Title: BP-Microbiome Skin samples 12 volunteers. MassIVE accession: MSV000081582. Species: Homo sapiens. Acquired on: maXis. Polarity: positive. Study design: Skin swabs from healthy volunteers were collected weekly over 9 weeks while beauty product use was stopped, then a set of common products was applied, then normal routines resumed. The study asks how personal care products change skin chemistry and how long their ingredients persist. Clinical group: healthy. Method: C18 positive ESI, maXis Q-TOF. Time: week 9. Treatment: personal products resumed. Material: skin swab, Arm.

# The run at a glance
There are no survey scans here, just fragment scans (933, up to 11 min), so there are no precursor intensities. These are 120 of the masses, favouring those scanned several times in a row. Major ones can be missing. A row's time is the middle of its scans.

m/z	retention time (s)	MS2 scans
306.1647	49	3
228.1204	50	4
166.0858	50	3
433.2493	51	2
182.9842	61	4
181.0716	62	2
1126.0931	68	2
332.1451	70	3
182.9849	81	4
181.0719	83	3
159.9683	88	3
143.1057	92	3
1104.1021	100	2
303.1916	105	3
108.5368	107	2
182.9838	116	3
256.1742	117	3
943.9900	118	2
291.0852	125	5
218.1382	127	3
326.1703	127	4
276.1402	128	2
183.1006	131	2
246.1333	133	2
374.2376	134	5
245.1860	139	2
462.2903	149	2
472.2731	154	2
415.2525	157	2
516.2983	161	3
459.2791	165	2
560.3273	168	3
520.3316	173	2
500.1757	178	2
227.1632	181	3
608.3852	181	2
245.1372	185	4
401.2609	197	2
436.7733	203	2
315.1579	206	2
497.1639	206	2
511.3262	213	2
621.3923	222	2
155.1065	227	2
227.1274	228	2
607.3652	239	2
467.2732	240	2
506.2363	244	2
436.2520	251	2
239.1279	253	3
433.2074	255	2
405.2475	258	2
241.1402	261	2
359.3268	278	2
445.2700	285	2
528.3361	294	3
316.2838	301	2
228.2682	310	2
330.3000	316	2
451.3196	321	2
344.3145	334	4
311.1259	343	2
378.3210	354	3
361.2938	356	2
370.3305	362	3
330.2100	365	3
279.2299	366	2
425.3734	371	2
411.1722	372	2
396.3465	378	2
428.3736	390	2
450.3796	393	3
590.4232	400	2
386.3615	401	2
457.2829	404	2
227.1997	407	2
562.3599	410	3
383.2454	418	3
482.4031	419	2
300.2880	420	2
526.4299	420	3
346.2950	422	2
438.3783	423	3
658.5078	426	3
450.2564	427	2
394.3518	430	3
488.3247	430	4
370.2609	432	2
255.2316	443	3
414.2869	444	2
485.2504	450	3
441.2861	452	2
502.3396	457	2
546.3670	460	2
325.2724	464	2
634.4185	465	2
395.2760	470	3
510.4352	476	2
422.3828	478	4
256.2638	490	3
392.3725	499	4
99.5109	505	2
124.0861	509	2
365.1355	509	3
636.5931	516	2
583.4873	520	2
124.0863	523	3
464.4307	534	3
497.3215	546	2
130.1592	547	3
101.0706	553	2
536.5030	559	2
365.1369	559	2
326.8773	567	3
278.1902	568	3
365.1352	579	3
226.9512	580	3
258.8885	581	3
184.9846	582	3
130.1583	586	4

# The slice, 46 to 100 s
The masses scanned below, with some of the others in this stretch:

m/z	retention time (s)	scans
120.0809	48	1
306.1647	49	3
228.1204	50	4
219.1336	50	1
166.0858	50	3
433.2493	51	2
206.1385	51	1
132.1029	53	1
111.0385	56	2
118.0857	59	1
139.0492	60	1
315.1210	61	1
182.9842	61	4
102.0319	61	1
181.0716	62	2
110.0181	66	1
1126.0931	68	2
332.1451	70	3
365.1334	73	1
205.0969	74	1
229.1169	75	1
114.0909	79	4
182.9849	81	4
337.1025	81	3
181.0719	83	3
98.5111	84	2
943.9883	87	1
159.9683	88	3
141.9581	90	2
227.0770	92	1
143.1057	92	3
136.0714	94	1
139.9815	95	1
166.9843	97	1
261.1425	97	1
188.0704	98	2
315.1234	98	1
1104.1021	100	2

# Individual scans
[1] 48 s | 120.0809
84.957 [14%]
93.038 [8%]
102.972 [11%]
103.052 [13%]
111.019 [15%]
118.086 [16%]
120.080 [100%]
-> Ion formula C8H10N+; adduct and structure open. This scan alone may not settle the call.

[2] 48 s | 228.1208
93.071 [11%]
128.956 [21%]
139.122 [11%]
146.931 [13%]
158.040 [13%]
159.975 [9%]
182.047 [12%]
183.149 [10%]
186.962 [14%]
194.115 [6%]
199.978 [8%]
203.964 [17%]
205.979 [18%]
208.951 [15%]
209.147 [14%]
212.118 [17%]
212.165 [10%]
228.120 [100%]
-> Tentative composition C9H19NNaO4+. Another ion of the same compound would help confirm this. Some main peaks are unassigned, so the spectrum may be mixed.

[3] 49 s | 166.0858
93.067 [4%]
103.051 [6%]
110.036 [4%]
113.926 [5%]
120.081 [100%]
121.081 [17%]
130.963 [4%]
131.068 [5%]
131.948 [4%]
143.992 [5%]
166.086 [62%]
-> Ion formula C9H12NO2+; adduct and structure open.
Peaks: 166.086: C9H12NO2+ (precursor); 120.081: C8H10N+ loss of CH2O2
Chance of each structure for C9H8O2 [M+NH4]+: Cinnamic acid, O=C(O)C=Cc1ccccc1 0.25; other 0.75

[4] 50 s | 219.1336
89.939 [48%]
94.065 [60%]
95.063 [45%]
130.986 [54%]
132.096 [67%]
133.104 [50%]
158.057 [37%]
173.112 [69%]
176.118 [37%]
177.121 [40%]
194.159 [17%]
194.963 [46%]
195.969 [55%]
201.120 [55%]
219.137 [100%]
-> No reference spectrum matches. Formula: undetermined. Precursor loses C2H2O to 177.121.

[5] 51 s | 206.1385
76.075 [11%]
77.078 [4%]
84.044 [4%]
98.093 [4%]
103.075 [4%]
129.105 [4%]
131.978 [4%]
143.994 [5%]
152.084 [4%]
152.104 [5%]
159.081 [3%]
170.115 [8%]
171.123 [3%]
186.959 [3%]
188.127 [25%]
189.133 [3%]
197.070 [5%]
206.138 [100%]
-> Likely formula C9H19NO4 ([M+H]+, ion C9H20NO4+).

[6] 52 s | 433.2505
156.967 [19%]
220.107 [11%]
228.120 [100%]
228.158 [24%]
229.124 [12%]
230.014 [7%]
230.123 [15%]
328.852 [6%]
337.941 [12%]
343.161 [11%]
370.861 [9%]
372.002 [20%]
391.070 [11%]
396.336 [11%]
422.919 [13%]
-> Appears at about the same time as scan 5, and the two masses fit one molecule, C9H19NO4, as [M+H]+ there and [2M+Na]+ here. Tentatively Dexpanthenol, CC(C)(CO)C(O)C(=O)NCCCO (C9H19NO4, [2M+Na]+). Another ion of the same compound would help confirm this.
Peaks: 228.120: C9H19NNaO4+

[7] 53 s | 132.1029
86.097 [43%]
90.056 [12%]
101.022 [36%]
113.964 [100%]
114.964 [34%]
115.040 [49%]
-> Ion formula C6H14NO2+; adduct and structure open. This scan alone may not settle the call. Some main peaks are unassigned, so the spectrum may be mixed.

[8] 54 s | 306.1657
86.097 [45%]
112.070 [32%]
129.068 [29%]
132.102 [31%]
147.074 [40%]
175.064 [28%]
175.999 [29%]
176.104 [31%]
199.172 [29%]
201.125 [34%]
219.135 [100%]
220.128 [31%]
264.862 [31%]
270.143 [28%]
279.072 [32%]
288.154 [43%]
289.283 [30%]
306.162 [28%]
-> Likely formula C12H23N3O6 ([M+H]+, ion C12H24N3O6+). Class: Polypeptides. This scan alone may not settle the call.
Peaks: 288.154: C12H22N3O5+ loss of H2O; 270.143: C12H20N3O4+ loss of 2 H2O; 220.128: C8H18N3O4+ loss of C4H6O2; 219.135: C9H19N2O4+ loss of C3H5NO2; 132.102: C6H14NO2+ loss of C6H10N2O4; 129.068: C10H9+; 86.097: C5H12N+

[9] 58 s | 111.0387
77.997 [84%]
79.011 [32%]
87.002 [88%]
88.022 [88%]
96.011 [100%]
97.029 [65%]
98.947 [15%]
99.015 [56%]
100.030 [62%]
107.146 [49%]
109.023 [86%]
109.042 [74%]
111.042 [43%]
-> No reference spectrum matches. Formula: undetermined. Precursor loses CH4O to 79.011.

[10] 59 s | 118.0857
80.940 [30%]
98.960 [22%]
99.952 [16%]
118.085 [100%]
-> Tentative composition C5H12NO2+.

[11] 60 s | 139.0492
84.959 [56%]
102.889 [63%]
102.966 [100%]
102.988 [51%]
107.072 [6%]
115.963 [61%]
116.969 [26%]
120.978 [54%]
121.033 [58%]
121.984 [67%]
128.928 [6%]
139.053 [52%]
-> Ion formula C6H7N2O2+; adduct and structure open. This scan alone may not settle the call. Some main peaks are unassigned, so the spectrum may be mixed.

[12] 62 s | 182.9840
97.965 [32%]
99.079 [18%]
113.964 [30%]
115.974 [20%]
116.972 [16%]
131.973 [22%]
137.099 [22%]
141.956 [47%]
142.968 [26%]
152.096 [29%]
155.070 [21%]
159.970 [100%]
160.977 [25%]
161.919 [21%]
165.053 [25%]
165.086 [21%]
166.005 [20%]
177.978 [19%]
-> Likely inorganic or metal-containing ion. This scan alone may not settle the call.

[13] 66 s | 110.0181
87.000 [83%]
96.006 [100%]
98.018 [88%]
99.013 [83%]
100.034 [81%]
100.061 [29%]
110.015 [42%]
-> Likely inorganic or metal-containing ion. This scan alone may not settle the call.

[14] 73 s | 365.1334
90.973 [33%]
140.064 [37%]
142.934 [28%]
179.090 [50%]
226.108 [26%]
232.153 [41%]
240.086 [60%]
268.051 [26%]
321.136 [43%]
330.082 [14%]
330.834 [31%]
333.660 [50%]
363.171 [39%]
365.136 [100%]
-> Tentative composition C20H22NaO5+. Another ion of the same compound would help confirm this. Some main peaks are unassigned, so the spectrum may be mixed.

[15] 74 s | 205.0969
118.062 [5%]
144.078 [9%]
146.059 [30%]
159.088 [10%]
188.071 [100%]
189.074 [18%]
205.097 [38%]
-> Likely Tryptophan, NC(Cc1c[nH]c2ccccc12)C(=O)O (C11H12N2O2, [M+H]+). Class: Indoles and derivatives. This scan alone may not settle the call.
Peaks: 205.097: C11H13N2O2+ (precursor); 188.071: C11H10NO2+ loss of NH3; 146.059: C9H8NO+ loss of C2H5NO
Chance of each structure for C11H12N2O2 [M+H]+: Tryptophan, NC(Cc1c[nH]c2ccccc12)C(=O)O 0.87; other 0.13

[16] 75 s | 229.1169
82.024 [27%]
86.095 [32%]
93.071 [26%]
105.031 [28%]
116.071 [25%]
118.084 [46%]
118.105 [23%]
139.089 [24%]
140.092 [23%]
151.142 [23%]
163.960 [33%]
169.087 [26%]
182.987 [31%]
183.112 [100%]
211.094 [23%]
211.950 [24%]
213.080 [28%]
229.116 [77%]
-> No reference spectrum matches. Formula: undetermined. Precursor loses CH2O2 to 183.112. Fragments with one fitting formula: 140.092 C5H10N5+, 116.071 C5H10NO2+, 86.095 C5H12N+.

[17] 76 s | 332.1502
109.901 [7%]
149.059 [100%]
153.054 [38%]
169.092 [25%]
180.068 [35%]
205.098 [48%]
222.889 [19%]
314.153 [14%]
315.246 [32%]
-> Tentative composition C18H22NO5+.

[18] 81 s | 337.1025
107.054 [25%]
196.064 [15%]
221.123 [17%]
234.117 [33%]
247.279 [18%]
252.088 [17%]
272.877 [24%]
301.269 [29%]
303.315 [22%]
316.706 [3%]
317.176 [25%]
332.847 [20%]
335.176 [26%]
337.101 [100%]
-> Tentative composition C18H18NaO5+. Another ion of the same compound would help confirm this. Some main peaks are unassigned, so the spectrum may be mixed.

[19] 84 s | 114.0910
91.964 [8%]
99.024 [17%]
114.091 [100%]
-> Ion formula C6H12NO+; adduct and structure open. This scan alone may not settle the call.

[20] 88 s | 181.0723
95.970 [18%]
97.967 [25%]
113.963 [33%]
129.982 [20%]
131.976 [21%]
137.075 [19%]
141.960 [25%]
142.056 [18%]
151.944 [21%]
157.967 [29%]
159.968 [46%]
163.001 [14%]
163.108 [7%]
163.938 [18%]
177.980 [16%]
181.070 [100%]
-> Likely inorganic or metal-containing ion. This scan alone may not settle the call.

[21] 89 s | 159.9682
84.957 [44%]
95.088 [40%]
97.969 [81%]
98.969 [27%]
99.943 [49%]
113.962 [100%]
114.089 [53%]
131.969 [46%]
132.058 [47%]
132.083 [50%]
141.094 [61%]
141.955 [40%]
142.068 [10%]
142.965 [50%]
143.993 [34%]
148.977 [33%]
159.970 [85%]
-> Likely inorganic or metal-containing ion. This scan alone may not settle the call.

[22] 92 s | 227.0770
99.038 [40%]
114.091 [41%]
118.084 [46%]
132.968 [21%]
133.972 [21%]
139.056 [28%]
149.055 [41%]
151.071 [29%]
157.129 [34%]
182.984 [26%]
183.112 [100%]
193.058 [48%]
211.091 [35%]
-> Tentative composition C11H12N2NaO2+. Another ion of the same compound would help confirm this. Some main peaks are unassigned, so the spectrum may be mixed.

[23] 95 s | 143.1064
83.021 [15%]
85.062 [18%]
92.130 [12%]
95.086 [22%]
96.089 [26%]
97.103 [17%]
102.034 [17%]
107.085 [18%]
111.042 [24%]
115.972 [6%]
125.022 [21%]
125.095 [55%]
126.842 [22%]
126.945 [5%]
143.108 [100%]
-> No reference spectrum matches. Formula: undetermined. Precursor loses H2O to 125.095, 2 H2O to 107.085. Fragments with one fitting formula: 95.086 C7H11+.

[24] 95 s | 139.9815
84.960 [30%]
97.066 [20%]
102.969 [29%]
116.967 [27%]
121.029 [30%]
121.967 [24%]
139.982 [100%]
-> Likely inorganic or metal-containing ion.

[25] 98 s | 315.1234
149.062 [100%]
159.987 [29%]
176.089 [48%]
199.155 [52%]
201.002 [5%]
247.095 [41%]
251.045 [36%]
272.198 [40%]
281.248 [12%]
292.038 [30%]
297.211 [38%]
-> Tentative composition C18H19O5+. Another ion of the same compound would help confirm this. Some main peaks are unassigned, so the spectrum may be mixed.

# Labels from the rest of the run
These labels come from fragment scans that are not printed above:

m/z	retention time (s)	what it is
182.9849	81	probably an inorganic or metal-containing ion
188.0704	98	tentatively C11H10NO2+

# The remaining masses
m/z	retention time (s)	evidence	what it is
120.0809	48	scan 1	probably C8H10N+
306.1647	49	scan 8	probably C12H23N3O6 [M+H]+
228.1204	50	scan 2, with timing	probably [M+Na]+ of the molecule that gives 433.2493 (tentatively Dexpanthenol)
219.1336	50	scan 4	no label
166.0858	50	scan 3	C9H12NO2+
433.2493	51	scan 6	tentatively Dexpanthenol, C9H19NO4 [2M+Na]+
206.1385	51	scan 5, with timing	probably [M+H]+ of the molecule that gives 433.2493 (tentatively Dexpanthenol)
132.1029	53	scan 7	probably C6H14NO2+ (the spectrum may be mixed)
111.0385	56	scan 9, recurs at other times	no label (perhaps background, or a peak's tail)
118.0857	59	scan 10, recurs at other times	tentatively C5H12NO2+ (perhaps background, or a peak's tail)
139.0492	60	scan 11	probably C6H7N2O2+ (the spectrum may be mixed)
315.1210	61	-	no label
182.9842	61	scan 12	probably an inorganic or metal-containing ion
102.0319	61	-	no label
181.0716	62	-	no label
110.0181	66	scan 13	probably an inorganic or metal-containing ion
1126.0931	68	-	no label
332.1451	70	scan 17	tentatively C18H22NO5+
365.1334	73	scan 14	tentatively C20H22NaO5+ (the spectrum may be mixed)
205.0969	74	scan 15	likely Tryptophan, C11H12N2O2 [M+H]+
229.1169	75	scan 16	no label
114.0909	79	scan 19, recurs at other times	probably C6H12NO+ (perhaps background, or a peak's tail)
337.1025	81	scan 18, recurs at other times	tentatively C18H18NaO5+ (the spectrum may be mixed) (perhaps background, or a peak's tail)
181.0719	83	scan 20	probably an inorganic or metal-containing ion
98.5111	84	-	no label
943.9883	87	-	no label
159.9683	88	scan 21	probably an inorganic or metal-containing ion
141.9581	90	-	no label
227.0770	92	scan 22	tentatively C11H12N2NaO2+ (the spectrum may be mixed)
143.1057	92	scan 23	no label
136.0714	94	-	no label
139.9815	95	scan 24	probably an inorganic or metal-containing ion
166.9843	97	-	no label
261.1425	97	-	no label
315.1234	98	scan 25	tentatively C18H19O5+ (the spectrum may be mixed)
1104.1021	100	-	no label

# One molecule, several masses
- At 51 s, 3 masses probably come from one molecule, tentatively Dexpanthenol (C9H19NO4): 433.2493 [2M+Na]+, 206.1385 [M+H]+ and 228.1204 [M+Na]+.